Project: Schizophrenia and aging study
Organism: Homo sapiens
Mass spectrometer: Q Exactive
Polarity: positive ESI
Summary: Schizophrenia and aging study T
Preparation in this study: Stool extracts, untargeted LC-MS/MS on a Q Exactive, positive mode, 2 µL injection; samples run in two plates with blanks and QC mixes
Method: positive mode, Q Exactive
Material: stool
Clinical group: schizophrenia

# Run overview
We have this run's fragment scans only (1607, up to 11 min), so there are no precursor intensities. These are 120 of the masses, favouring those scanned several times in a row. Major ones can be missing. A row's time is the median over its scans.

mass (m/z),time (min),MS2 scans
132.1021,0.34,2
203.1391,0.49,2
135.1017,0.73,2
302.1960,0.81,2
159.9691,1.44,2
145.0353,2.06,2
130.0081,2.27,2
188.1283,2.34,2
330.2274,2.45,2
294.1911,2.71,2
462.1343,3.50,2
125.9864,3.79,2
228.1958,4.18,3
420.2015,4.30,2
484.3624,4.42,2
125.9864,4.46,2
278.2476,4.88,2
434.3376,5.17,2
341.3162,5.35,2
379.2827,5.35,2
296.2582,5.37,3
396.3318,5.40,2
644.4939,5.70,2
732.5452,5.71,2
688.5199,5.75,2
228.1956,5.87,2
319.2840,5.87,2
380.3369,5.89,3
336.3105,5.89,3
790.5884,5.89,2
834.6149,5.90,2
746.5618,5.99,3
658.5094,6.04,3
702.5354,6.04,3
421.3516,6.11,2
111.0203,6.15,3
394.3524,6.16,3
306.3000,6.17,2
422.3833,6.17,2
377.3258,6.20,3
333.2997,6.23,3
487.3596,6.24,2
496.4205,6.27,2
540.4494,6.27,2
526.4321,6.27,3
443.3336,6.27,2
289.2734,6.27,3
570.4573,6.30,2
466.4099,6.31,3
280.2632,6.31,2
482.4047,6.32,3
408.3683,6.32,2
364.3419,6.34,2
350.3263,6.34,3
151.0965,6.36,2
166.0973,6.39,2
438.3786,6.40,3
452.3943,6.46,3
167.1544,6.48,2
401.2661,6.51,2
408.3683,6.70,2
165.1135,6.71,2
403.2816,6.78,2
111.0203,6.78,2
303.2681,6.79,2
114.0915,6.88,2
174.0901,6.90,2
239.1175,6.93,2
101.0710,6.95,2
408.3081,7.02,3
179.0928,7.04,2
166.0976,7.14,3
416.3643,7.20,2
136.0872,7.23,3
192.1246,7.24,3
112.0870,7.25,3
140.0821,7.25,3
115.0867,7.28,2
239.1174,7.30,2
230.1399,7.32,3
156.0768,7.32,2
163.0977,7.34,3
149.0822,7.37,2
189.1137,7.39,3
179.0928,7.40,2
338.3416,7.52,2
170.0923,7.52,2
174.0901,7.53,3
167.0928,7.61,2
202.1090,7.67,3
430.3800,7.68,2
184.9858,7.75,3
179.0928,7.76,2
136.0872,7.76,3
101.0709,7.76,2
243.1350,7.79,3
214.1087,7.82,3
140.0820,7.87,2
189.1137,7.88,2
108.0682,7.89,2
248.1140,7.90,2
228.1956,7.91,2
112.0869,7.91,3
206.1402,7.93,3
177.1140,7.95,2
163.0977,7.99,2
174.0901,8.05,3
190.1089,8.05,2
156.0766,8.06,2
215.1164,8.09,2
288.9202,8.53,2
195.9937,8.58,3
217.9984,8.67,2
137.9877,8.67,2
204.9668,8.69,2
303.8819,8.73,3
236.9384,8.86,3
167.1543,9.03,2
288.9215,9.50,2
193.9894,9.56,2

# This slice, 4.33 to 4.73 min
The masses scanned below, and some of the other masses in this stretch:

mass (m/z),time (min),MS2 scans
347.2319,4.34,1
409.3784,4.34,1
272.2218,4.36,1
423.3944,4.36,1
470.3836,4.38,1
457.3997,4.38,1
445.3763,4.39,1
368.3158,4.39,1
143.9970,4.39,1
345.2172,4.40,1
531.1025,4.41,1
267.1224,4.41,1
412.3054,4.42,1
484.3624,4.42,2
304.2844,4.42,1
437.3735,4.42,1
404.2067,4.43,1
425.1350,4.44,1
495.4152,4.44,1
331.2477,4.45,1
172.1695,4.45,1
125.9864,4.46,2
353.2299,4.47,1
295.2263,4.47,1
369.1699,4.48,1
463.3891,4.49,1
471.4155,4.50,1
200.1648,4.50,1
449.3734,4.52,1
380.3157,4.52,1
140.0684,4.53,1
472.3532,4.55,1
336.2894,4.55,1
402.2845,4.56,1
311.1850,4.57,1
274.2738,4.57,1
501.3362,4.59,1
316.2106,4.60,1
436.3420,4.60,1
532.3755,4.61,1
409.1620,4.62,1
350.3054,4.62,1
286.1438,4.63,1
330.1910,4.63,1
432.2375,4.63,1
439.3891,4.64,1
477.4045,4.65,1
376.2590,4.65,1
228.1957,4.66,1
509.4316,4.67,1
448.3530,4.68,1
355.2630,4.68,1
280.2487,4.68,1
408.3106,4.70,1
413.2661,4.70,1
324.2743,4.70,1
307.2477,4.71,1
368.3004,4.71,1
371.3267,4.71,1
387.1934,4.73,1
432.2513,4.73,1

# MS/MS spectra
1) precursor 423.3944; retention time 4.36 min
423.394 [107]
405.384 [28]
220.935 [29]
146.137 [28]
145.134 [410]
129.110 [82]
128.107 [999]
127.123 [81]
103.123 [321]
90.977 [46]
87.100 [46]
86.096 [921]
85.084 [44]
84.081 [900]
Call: Tentative composition C26H51N2O2+.
Peak formulas, by exact mass:
- 84.081 C5H10N+
- 86.096 C5H12N+
- 103.123 C5H15N2+
- 127.123 C7H15N2+
- 128.107 C7H14NO+
- 145.134 C7H17N2O+
- 423.394 C26H51N2O2+ (precursor)

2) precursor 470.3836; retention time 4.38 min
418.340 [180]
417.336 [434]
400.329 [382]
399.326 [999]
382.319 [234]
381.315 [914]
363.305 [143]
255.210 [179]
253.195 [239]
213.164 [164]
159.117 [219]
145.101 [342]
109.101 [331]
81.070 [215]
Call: Likely formula C27H48O5 ([M+NH4]+, ion C27H52NO5+).
Peak formulas, by exact mass:
- 81.070 C6H9+
- 109.101 C8H13+
- 145.101 C11H13+
- 159.117 C12H15+
- 213.164 C16H21+
- 253.195 C19H25+
- 255.210 C19H27+
- 381.315 C27H41O+
- 399.326 C27H43O2+
- 417.336 C27H45O3+
Chance of each structure for C27H48O5 [M+NH4]+:
- 0.14 5beta-Bufol, CC(CCCC(C)(O)CO)C1CCC2C3C(O)CC4CC(O)CCC4(C)C3CC(O)C12C
- 0.08 5b-Cholestane-3a,7a,12a,24,25-pentol, CC(CCC(O)C(C)(C)O)C1CCC2C3C(O)CC4CC(O)CCC4(C)C3CC(O)C12C
- 0.05 5b-Cholestane-3a,7a,12a,23R,25-pentol, CC(CC(O)CC(C)(C)O)C1CCC2C3C(O)CC4CC(O)CCC4(C)C3CC(O)C12C
- 0.04 5beta-cholestane-3alpha,7alpha,12alpha,24,26-pentol, CC(CO)C(O)CCC(C)C1CCC2C3C(O)CC4CC(O)CCC4(C)C3CC(O)C12C
- 0.69 not listed

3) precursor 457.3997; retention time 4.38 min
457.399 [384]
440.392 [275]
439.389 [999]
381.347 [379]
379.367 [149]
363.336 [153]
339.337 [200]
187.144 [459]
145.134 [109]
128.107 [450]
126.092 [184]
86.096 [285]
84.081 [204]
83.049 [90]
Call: Likely formula C26H52N2O4 ([M+H]+, ion C26H53N2O4+).
Peak formulas, by exact mass:
- 83.049 C5H7O+
- 84.081 C5H10N+
- 86.096 C5H12N+
- 126.092 C7H12NO+
- 128.107 C7H14NO+
- 145.134 C7H17N2O+
- 187.144 C9H19N2O2+
- 339.337 C21H43N2O+
- 363.336 C23H43N2O+
- 379.367 C24H47N2O+
- 381.347 C23H45N2O2+
- 439.389 C26H51N2O3+
- 457.399 C26H53N2O4+ (precursor)

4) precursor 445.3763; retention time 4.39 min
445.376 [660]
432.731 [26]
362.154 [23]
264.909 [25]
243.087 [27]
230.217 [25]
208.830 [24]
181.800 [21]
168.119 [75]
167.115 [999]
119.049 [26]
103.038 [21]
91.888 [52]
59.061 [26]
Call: Tentative composition C26H50N2NaO2+. Another ion of the same compound would help confirm this.
Peak formulas, by exact mass:
- 167.115 C7H16N2NaO+
- 445.376 C26H50N2NaO2+ (precursor)

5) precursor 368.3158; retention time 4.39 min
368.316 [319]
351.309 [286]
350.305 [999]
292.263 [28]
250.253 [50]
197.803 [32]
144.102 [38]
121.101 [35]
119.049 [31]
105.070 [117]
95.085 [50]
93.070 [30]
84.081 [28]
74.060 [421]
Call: Likely formula C22H41NO3 ([M+H]+, ion C22H42NO3+).
Peak formulas, by exact mass:
- 74.060 C3H8NO+
- 95.085 C7H11+
- 105.070 C8H9+
- 250.253 C17H32N+
- 350.305 C22H40NO2+
- 368.316 C22H42NO3+ (precursor)

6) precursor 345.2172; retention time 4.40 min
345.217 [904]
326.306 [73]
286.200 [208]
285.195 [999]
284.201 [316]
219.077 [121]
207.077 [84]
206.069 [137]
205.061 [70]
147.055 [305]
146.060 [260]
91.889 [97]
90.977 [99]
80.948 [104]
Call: Likely formula C20H28N2O3 ([M+H]+, ion C20H29N2O3+).
Peak formulas, by exact mass:
- 146.060 C9H8NO+
- 147.055 C8H7N2O+
- 205.061 C10H9N2O3+
- 206.069 C10H10N2O3+•
- 207.077 C10H11N2O3+
- 219.077 C11H11N2O3+
- 284.201 C19H26NO+
- 285.195 C18H25N2O+
- 345.217 C20H29N2O3+ (precursor)

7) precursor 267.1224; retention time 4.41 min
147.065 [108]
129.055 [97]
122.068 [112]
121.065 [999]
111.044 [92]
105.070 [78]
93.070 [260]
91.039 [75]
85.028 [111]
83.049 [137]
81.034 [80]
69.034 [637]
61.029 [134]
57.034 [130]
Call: Composition C14H19O5+; not identified further.
Peak formulas, by exact mass:
- 57.034 C3H5O+
- 61.029 C2H5O2+
- 69.034 C4H5O+
- 81.034 C5H5O+
- 83.049 C5H7O+
- 85.028 C4H5O2+
- 91.039 C3H7O3+
- 93.070 C7H9+
- 105.070 C8H9+
- 111.044 C6H7O2+
- 121.065 C8H9O+
- 129.055 C6H9O3+
- 147.065 C6H11O4+
Chance of each structure for C14H20O6 [M+H-H2O]+:
- 0.06 Cc1ccc(C2OC(CO)C(O)C(C(O)CO)O2)cc1
- 0.06 Cc1ccc(C2OCC(O)C(C(O)C(O)CO)O2)cc1
- 0.88 not listed

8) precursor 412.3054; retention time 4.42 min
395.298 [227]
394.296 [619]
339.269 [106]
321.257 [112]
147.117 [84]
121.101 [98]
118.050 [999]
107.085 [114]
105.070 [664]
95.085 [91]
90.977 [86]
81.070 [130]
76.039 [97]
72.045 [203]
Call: Composition C23H42NO5+; not identified further.
Peak formulas, by exact mass:
- 72.045 C3H6NO+
- 76.039 C2H6NO2+
- 81.070 C6H9+
- 95.085 C7H11+
- 105.070 C8H9+
- 107.085 C8H11+
- 118.050 C4H8NO3+
- 121.101 C9H13+
- 147.117 C11H15+
- 394.296 C23H40NO4+
Chance of each structure:
- 0.22 Gemeprost, CCCCC(C)(C)C(O)C=CC1C(O)CC(=O)C1CCCCC=CC(=O)OC as [M+NH4]+
- 0.03 CC(COCO)C(C)C(O)C1C(C)CCC2C3CCC(O)C(CN)C3C(=O)CC21 as [M+H]+
- 0.75 not listed

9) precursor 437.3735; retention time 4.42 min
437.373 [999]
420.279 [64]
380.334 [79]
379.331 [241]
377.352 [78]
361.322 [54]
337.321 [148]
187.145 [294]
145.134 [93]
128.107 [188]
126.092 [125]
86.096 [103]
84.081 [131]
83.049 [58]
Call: Tentative composition C26H49N2O3+.
Peak formulas, by exact mass:
- 83.049 C5H7O+
- 84.081 C5H10N+
- 86.096 C5H12N+
- 126.092 C7H12NO+
- 128.107 C7H14NO+
- 145.134 C7H17N2O+
- 187.145 C9H19N2O2+
- 337.321 C21H41N2O+
- 361.322 C23H41N2O+
- 377.352 C24H45N2O+
- 379.331 C23H43N2O2+
- 437.373 C26H49N2O3+ (precursor)

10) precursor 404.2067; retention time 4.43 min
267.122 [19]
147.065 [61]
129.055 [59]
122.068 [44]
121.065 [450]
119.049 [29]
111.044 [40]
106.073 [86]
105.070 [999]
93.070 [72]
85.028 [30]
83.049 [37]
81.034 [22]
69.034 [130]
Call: Likely formula C22H26O6 ([M+NH4]+, ion C22H30NO6+).
Peak formulas, by exact mass:
- 69.034 C4H5O+
- 93.070 C7H9+
- 105.070 C8H9+
- 121.065 C8H9O+
- 129.055 C6H9O3+
- 147.065 C6H11O4+
Chance of each structure for C22H26O6 [M+NH4]+:
- 0.47 Cc1ccc(C2OC3COC(c4ccc(C)cc4)OC3C(C(O)CO)O2)cc1
- 0.09 Cc1ccc(C2OCC(C(O)C(O)C3COC(c4ccc(C)cc4)O3)O2)cc1
- 0.04 Cc1ccccc1C1OC2COC(c3ccccc3C)OC2C(C(O)CO)O1
- 0.03 Cc1ccc(C2OCC(C3OC(c4ccc(C)cc4)OC3C(O)CO)O2)cc1
- 0.37 not listed

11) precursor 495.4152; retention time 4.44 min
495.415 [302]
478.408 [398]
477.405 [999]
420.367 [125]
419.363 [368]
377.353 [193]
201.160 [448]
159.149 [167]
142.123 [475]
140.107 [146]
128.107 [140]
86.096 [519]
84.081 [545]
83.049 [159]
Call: Likely formula C29H54N2O4 ([M+H]+, ion C29H55N2O4+).
Peak formulas, by exact mass:
- 83.049 C5H7O+
- 84.081 C5H10N+
- 86.096 C5H12N+
- 128.107 C7H14NO+
- 140.107 C8H14NO+
- 142.123 C8H16NO+
- 159.149 C8H19N2O+
- 201.160 C10H21N2O2+
- 377.353 C24H45N2O+
- 419.363 C26H47N2O2+
- 477.405 C29H53N2O3+
- 495.415 C29H55N2O4+ (precursor)

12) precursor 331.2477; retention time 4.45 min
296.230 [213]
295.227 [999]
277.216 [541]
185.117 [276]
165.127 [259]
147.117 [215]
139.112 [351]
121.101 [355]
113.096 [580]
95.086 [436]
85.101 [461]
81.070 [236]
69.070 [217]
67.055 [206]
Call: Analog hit: FA 18:1;O2 | [M+H]+ | delta +15.9949 | +O. Ion C18H35O5+, neutral C18H34O5. Likely change: an extra oxygen (hydroxylated or oxidized form). The formula is firmer than the structure.
Peak formulas, by exact mass:
- 67.055 C5H7+
- 69.070 C5H9+
- 81.070 C6H9+
- 85.101 C6H13+
- 95.086 C7H11+
- 113.096 C7H13O+
- 121.101 C9H13+
- 139.112 C9H15O+
- 147.117 C11H15+
- 165.127 C11H17O+
- 277.216 C18H29O2+
- 295.227 C18H31O3+

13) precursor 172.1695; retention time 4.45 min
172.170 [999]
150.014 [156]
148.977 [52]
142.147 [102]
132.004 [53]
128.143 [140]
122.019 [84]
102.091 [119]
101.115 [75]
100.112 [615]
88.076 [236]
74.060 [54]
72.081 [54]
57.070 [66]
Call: Likely formula C10H21NO ([M+H]+, ion C10H22NO+).
Peak formulas, by exact mass:
- 57.070 C4H9+
- 72.081 C4H10N+
- 74.060 C3H8NO+
- 88.076 C4H10NO+
- 100.112 C6H14N+
- 102.091 C5H12NO+
- 128.143 C8H18N+
- 172.170 C10H22NO+ (precursor)
Chance of each structure for C10H21NO [M+H]+:
- 0.08 N,N-Dimethyloctanamide, CCCCCCCC(=O)N(C)C
- 0.05 N-pentylpentanamide, CCCCCNC(=O)CCCC
- 0.05 Decanamide, CCCCCCCCCC(N)=O
- 0.82 not listed

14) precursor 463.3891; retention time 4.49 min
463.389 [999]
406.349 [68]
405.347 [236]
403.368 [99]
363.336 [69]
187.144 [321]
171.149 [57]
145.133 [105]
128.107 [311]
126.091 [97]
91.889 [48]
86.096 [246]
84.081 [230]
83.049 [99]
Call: Composition C28H51N2O3+; not identified further.
Peak formulas, by exact mass:
- 83.049 C5H7O+
- 84.081 C5H10N+
- 86.096 C5H12N+
- 126.091 C7H12NO+
- 128.107 C7H14NO+
- 145.133 C7H17N2O+
- 171.149 C9H19N2O+
- 187.144 C9H19N2O2+
- 363.336 C23H43N2O+
- 403.368 C26H47N2O+
- 405.347 C25H45N2O2+
- 463.389 C28H51N2O3+ (precursor)

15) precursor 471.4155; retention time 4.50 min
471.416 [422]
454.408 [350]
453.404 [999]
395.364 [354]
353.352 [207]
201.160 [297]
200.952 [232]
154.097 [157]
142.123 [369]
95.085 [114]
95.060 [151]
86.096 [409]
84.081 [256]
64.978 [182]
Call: Tentative composition C27H55N2O4+.
Peak formulas, by exact mass:
- 84.081 C5H10N+
- 86.096 C5H12N+
- 95.060 C5H7N2+
- 95.085 C7H11+
- 142.123 C8H16NO+
- 201.160 C10H21N2O2+
- 353.352 C22H45N2O+
- 395.364 C24H47N2O2+
- 453.404 C27H53N2O3+
- 471.416 C27H55N2O4+ (precursor)

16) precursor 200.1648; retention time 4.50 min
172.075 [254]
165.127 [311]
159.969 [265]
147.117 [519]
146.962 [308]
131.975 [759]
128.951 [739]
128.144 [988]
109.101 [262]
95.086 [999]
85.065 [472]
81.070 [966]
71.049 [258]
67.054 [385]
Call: Composition C11H22NO2+; not identified further.
Peak formulas, by exact mass:
- 67.054 C5H7+
- 71.049 C4H7O+
- 81.070 C6H9+
- 85.065 C5H9O+
- 95.086 C7H11+
- 109.101 C8H13+
- 147.117 C11H15+
- 165.127 C11H17O+

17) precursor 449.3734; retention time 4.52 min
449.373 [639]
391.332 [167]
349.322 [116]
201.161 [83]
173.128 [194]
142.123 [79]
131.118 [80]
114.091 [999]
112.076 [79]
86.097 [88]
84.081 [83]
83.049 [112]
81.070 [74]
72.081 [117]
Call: Composition C27H49N2O3+; not identified further.
Peak formulas, by exact mass:
- 72.081 C4H10N+
- 81.070 C6H9+
- 83.049 C5H7O+
- 84.081 C5H10N+
- 86.097 C5H12N+
- 112.076 C6H10NO+
- 114.091 C6H12NO+
- 131.118 C6H15N2O+
- 142.123 C8H16NO+
- 173.128 C8H17N2O2+
- 201.161 C10H21N2O2+
- 349.322 C22H41N2O+
- 391.332 C24H43N2O2+
- 449.373 C27H49N2O3+ (precursor)

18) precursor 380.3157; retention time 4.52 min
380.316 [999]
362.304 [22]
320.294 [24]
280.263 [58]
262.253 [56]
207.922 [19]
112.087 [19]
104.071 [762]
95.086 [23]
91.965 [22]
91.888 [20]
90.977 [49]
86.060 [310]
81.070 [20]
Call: Composition C23H42NO3+; not identified further.
Peak formulas, by exact mass:
- 86.060 C4H8NO+
- 104.071 C4H10NO2+
- 262.253 C18H32N+
- 280.263 C18H34NO+
- 380.316 C23H42NO3+ (precursor)

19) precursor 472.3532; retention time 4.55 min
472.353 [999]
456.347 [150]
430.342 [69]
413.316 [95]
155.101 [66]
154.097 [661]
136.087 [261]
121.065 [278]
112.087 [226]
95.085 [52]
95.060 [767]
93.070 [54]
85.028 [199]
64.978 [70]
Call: Candidate ion formulas, none certain: C28H46N3O3+, score 0.88. Top candidate: [M+H]+ of C28H45N3O3. If C28H46N3O3+: assigned product ions: 430.342 C26H44N3O2+, 413.316 C26H41N2O2+, 154.097 C7H12N3O+, 136.087 C7H10N3+, 121.065 C8H9O+, 112.087 C5H10N3+, 95.085 C7H11+, 95.060 C5H7N2+, 93.070 C7H9+, 85.028 C4H5O2+. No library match.

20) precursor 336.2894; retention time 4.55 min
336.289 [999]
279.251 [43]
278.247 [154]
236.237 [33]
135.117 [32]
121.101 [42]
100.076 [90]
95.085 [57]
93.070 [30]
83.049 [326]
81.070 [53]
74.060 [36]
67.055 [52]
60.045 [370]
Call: Composition C21H38NO2+; not identified further.
Peak formulas, by exact mass:
- 60.045 C2H6NO+
- 67.055 C5H7+
- 74.060 C3H8NO+
- 81.070 C6H9+
- 83.049 C5H7O+
- 93.070 C7H9+
- 95.085 C7H11+
- 100.076 C5H10NO+
- 121.101 C9H13+
- 135.117 C10H15+
- 236.237 C16H30N+
- 278.247 C18H32NO+
- 336.289 C21H38NO2+ (precursor)

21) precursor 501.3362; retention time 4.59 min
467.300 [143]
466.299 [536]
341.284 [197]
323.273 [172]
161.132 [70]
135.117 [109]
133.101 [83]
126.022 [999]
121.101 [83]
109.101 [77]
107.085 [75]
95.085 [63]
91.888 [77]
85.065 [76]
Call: [M+NH4]+ of C26H45NO5S: Taurolithocholic acid, CC(CCC(=O)NCCS(=O)(=O)O)C1CCC2C3CCC4CC(O)CCC4(C)C3CCC12C, or an isomer much like it.
Peak formulas, by exact mass:
- 85.065 C5H9O+
- 95.085 C7H11+
- 107.085 C8H11+
- 109.101 C8H13+
- 121.101 C9H13+
- 126.022 C2H8NO3S+
- 133.101 C10H13+
- 135.117 C10H15+
- 161.132 C12H17+
- 323.273 C24H35+
- 341.284 C24H37O+
- 466.299 C26H44NO4S+
Chance of each structure for C26H45NO5S [M+NH4]+:
- 0.41 Taurolithocholic acid, CC(CCC(=O)NCCS(=O)(=O)O)C1CCC2C3CCC4CC(O)CCC4(C)C3CCC12C
- 0.03 CC(CCC(=O)NCCS(=O)(=O)O)C1CCC2C3CCC4CC(O)CCC4(C)C3CC(C)C12
- 0.56 not listed

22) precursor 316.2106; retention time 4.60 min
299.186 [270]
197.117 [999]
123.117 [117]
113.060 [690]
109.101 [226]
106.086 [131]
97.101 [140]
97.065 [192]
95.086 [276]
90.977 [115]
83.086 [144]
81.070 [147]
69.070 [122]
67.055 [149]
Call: Likely formula C16H26O5 ([M+NH4]+, ion C16H30NO5+).
Peak formulas, by exact mass:
- 67.055 C5H7+
- 69.070 C5H9+
- 81.070 C6H9+
- 83.086 C6H11+
- 95.086 C7H11+
- 97.065 C6H9O+
- 97.101 C7H13+
- 109.101 C8H13+
- 113.060 C6H9O2+
- 123.117 C9H15+
- 197.117 C11H17O3+
- 299.186 C16H27O5+

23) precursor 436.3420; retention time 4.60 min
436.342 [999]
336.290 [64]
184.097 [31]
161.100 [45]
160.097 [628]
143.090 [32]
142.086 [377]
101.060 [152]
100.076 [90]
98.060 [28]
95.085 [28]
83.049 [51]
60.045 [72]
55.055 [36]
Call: Composition C26H46NO4+; not identified further.
Peak formulas, by exact mass:
- 55.055 C4H7+
- 60.045 C2H6NO+
- 83.049 C5H7O+
- 95.085 C7H11+
- 98.060 C5H8NO+
- 100.076 C5H10NO+
- 101.060 C5H9O2+
- 142.086 C7H12NO2+
- 160.097 C7H14NO3+
- 184.097 C9H14NO3+
- 336.290 C21H38NO2+
- 436.342 C26H46NO4+ (precursor)

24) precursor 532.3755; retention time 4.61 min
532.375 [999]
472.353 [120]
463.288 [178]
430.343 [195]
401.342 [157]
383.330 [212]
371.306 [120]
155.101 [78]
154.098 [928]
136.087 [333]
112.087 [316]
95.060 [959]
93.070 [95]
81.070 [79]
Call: Low-mass fragments fit 154.098 C7H12N3O+, 136.087 C7H10N3+, 112.087 C5H10N3+, 95.060 C5H7N2+, 93.070 C7H9+, 81.070 C6H9+. Formula: undetermined. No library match.

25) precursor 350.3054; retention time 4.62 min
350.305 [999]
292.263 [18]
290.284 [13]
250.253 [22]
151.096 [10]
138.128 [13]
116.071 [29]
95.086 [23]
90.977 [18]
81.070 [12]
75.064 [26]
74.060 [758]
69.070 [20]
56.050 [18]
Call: Composition C22H40NO2+; not identified further.
Peak formulas, by exact mass:
- 74.060 C3H8NO+
- 350.305 C22H40NO2+ (precursor)

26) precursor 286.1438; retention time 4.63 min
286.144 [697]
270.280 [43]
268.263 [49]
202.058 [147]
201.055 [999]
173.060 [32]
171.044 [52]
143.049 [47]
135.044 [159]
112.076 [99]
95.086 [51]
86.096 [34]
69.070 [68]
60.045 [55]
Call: [M+H]+ of C17H19NO3. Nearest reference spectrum Piperine, O=C(C=CC=Cc1ccc2c(c1)OCO2)N1CCCCC1; the fit is partial, so an isomer is as likely.
Peak formulas, by exact mass:
- 69.070 C5H9+
- 86.096 C5H12N+
- 112.076 C6H10NO+
- 135.044 C8H7O2+
- 143.049 C10H7O+
- 171.044 C11H7O2+
- 173.060 C11H9O2+
- 201.055 C12H9O3+
- 286.144 C17H20NO3+ (precursor)

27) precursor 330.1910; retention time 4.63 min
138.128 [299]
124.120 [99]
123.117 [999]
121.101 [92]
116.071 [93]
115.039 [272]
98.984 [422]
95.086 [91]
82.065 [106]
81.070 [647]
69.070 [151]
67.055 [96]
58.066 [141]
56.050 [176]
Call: Likely formula C16H27NO6 ([M+H]+, ion C16H28NO6+). Likely class: Fatty Acyls.
Peak formulas, by exact mass:
- 56.050 C3H6N+
- 58.066 C3H8N+
- 67.055 C5H7+
- 69.070 C5H9+
- 81.070 C6H9+
- 82.065 C5H8N+
- 95.086 C7H11+
- 115.039 C5H7O3+
- 116.071 C5H10NO2+
- 121.101 C9H13+
- 123.117 C9H15+
- 138.128 C9H16N+

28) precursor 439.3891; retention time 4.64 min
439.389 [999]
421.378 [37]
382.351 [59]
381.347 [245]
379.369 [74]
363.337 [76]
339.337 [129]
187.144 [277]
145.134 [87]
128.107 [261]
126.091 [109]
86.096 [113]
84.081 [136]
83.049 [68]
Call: Tentative composition C26H51N2O3+.
Peak formulas, by exact mass:
- 83.049 C5H7O+
- 84.081 C5H10N+
- 86.096 C5H12N+
- 126.091 C7H12NO+
- 128.107 C7H14NO+
- 145.134 C7H17N2O+
- 187.144 C9H19N2O2+
- 339.337 C21H43N2O+
- 363.337 C23H43N2O+
- 379.369 C24H47N2O+
- 381.347 C23H45N2O2+
- 421.378 C26H49N2O2+
- 439.389 C26H51N2O3+ (precursor)

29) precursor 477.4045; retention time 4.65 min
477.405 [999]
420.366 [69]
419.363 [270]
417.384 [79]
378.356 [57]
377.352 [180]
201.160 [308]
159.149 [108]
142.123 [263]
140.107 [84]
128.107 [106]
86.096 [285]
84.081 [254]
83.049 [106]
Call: Composition C29H53N2O3+; not identified further.
Peak formulas, by exact mass:
- 83.049 C5H7O+
- 84.081 C5H10N+
- 86.096 C5H12N+
- 128.107 C7H14NO+
- 140.107 C8H14NO+
- 142.123 C8H16NO+
- 159.149 C8H19N2O+
- 201.160 C10H21N2O2+
- 377.352 C24H45N2O+
- 417.384 C27H49N2O+
- 419.363 C26H47N2O2+
- 477.405 C29H53N2O3+ (precursor)

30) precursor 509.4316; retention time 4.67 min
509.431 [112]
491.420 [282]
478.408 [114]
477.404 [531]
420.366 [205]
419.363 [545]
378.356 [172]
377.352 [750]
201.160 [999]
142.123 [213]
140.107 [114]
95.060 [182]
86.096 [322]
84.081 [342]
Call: Likely formula C30H56N2O4 ([M+H]+, ion C30H57N2O4+).
Peak formulas, by exact mass:
- 84.081 C5H10N+
- 86.096 C5H12N+
- 95.060 C5H7N2+
- 140.107 C8H14NO+
- 142.123 C8H16NO+
- 201.160 C10H21N2O2+
- 377.352 C24H45N2O+
- 419.363 C26H47N2O2+
- 477.404 C29H53N2O3+
- 491.420 C30H55N2O3+
- 509.431 C30H57N2O4+ (precursor)

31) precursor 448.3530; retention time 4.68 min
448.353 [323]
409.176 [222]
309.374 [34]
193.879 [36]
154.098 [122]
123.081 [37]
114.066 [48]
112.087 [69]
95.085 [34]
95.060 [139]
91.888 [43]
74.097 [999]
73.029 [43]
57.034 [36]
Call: Low-mass fragments fit 154.098 C7H12N3O+, 112.087 C5H10N3+, 95.060 C5H7N2+, 74.097 C4H12N+. Candidate ion formulas, none certain: C26H46N3O3+, score 0.48. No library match.

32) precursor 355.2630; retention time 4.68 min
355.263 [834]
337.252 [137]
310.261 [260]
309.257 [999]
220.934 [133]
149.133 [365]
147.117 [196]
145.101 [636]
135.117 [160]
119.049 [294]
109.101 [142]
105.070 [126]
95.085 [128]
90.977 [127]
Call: Composition C24H35O2+; not identified further.
Peak formulas, by exact mass:
- 95.085 C7H11+
- 105.070 C8H9+
- 109.101 C8H13+
- 119.049 C8H7O+
- 135.117 C10H15+
- 145.101 C11H13+
- 147.117 C11H15+
- 149.133 C11H17+
- 309.257 C23H33+
- 337.252 C24H33O+
- 355.263 C24H35O2+ (precursor)

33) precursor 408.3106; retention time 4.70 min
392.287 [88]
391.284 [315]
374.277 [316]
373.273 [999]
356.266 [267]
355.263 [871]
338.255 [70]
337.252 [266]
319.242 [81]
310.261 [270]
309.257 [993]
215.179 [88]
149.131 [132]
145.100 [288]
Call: Level 3: C24H38O4 | [M+NH4]+ | 12-Ketolithocholic acid or isomer | CC(CCC(=O)O)C1CCC2C3CCC4CC(O)CCC4(C)C3CC(=O)C12C.
Peak formulas, by exact mass:
- 309.257 C23H33+
- 337.252 C24H33O+
- 355.263 C24H35O2+
- 373.273 C24H37O3+
- 391.284 C24H39O4+

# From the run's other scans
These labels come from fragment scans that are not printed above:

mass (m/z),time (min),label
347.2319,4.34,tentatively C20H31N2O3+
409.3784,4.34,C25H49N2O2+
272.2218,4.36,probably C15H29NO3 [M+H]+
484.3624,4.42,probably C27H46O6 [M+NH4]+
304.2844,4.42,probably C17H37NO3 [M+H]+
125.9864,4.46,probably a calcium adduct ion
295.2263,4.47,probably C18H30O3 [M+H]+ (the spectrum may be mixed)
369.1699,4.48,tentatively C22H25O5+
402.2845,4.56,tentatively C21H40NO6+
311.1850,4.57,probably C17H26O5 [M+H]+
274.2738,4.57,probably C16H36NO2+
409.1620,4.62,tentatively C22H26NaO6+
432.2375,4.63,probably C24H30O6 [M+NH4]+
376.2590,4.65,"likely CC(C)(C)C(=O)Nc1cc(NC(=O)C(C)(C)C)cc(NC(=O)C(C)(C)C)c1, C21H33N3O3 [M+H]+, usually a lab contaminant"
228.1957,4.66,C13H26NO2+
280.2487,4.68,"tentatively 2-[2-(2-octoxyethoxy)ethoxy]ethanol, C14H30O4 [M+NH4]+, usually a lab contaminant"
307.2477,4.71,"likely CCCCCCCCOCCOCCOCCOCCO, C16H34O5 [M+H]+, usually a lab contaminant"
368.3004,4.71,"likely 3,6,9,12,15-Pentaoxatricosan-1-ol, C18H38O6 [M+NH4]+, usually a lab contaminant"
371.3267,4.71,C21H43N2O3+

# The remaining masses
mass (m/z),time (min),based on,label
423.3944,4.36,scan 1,tentatively C26H51N2O2+
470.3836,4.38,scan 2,probably C27H48O5 [M+NH4]+
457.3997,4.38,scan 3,probably C26H52N2O4 [M+H]+
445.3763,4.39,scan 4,tentatively C26H50N2NaO2+
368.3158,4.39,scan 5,probably C22H41NO3 [M+H]+
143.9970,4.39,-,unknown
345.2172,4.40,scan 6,probably C20H28N2O3 [M+H]+
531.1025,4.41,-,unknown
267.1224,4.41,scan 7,C14H19O5+
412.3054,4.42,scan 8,C23H42NO5+
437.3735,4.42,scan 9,tentatively C26H49N2O3+
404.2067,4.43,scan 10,probably C22H26O6 [M+NH4]+
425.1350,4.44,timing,probably [M+K]+ of the molecule that gives 404.2067 (C22H26O6)
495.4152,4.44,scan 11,probably C29H54N2O4 [M+H]+
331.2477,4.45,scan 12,probably C18H34O5 [M+H]+
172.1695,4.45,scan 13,probably C10H21NO [M+H]+
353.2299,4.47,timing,probably [M+Na]+ of the molecule that gives 331.2477 (C18H34O5)
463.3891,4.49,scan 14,C28H51N2O3+
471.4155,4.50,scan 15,tentatively C27H55N2O4+
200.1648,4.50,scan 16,C11H22NO2+
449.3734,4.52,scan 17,C27H49N2O3+
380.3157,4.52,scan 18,C23H42NO3+
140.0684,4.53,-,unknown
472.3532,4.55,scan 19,unknown
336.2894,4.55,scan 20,C21H38NO2+
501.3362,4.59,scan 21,"Taurolithocholic acid or an isomer, C26H45NO5S [M+NH4]+"
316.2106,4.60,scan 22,probably C16H26O5 [M+NH4]+
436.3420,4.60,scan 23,C26H46NO4+
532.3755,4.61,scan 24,unknown
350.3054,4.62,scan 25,C22H40NO2+
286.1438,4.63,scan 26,"tentatively Piperine or an isomer, C17H19NO3 [M+H]+"
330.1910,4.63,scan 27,probably C16H27NO6 [M+H]+
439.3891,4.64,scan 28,tentatively C26H51N2O3+
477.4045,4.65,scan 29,C29H53N2O3+
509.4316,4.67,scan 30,probably C30H56N2O4 [M+H]+
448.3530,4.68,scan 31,unknown
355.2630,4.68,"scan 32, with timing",probably [M+H-2H2O]+ of the molecule that gives 408.3106 (tentatively 12-Ketolithocholic acid or an isomer)
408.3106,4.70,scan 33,"tentatively 12-Ketolithocholic acid or an isomer, C24H38O4 [M+NH4]+"
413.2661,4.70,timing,probably [M+Na]+ of the molecule that gives 408.3106 (tentatively 12-Ketolithocholic acid or an isomer)
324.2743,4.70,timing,"probably [M+NH4]+ of the molecule that gives 307.2477 (likely CCCCCCCCOCCOCCOCCOCCO), usually a lab contaminant"
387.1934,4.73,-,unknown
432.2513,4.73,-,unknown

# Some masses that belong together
- At 4.43 min, 2 masses probably come from one molecule, C22H26O6: 404.2067 [M+NH4]+ and 425.1350 [M+K]+.
- At 4.45 min, 2 masses probably come from one molecule, C18H34O5: 331.2477 [M+H]+ and 353.2299 [M+Na]+.
- At 4.70 min, 3 masses probably come from one molecule, tentatively 12-Ketolithocholic acid or an isomer (C24H38O4): 408.3106 [M+NH4]+, 413.2661 [M+Na]+ and 355.2630 [M+H-2H2O]+.
- At 4.71 min, 2 masses probably come from one molecule, likely CCCCCCCCOCCOCCOCCOCCO (C16H34O5), usually a lab contaminant: 307.2477 [M+H]+ and 324.2743 [M+NH4]+.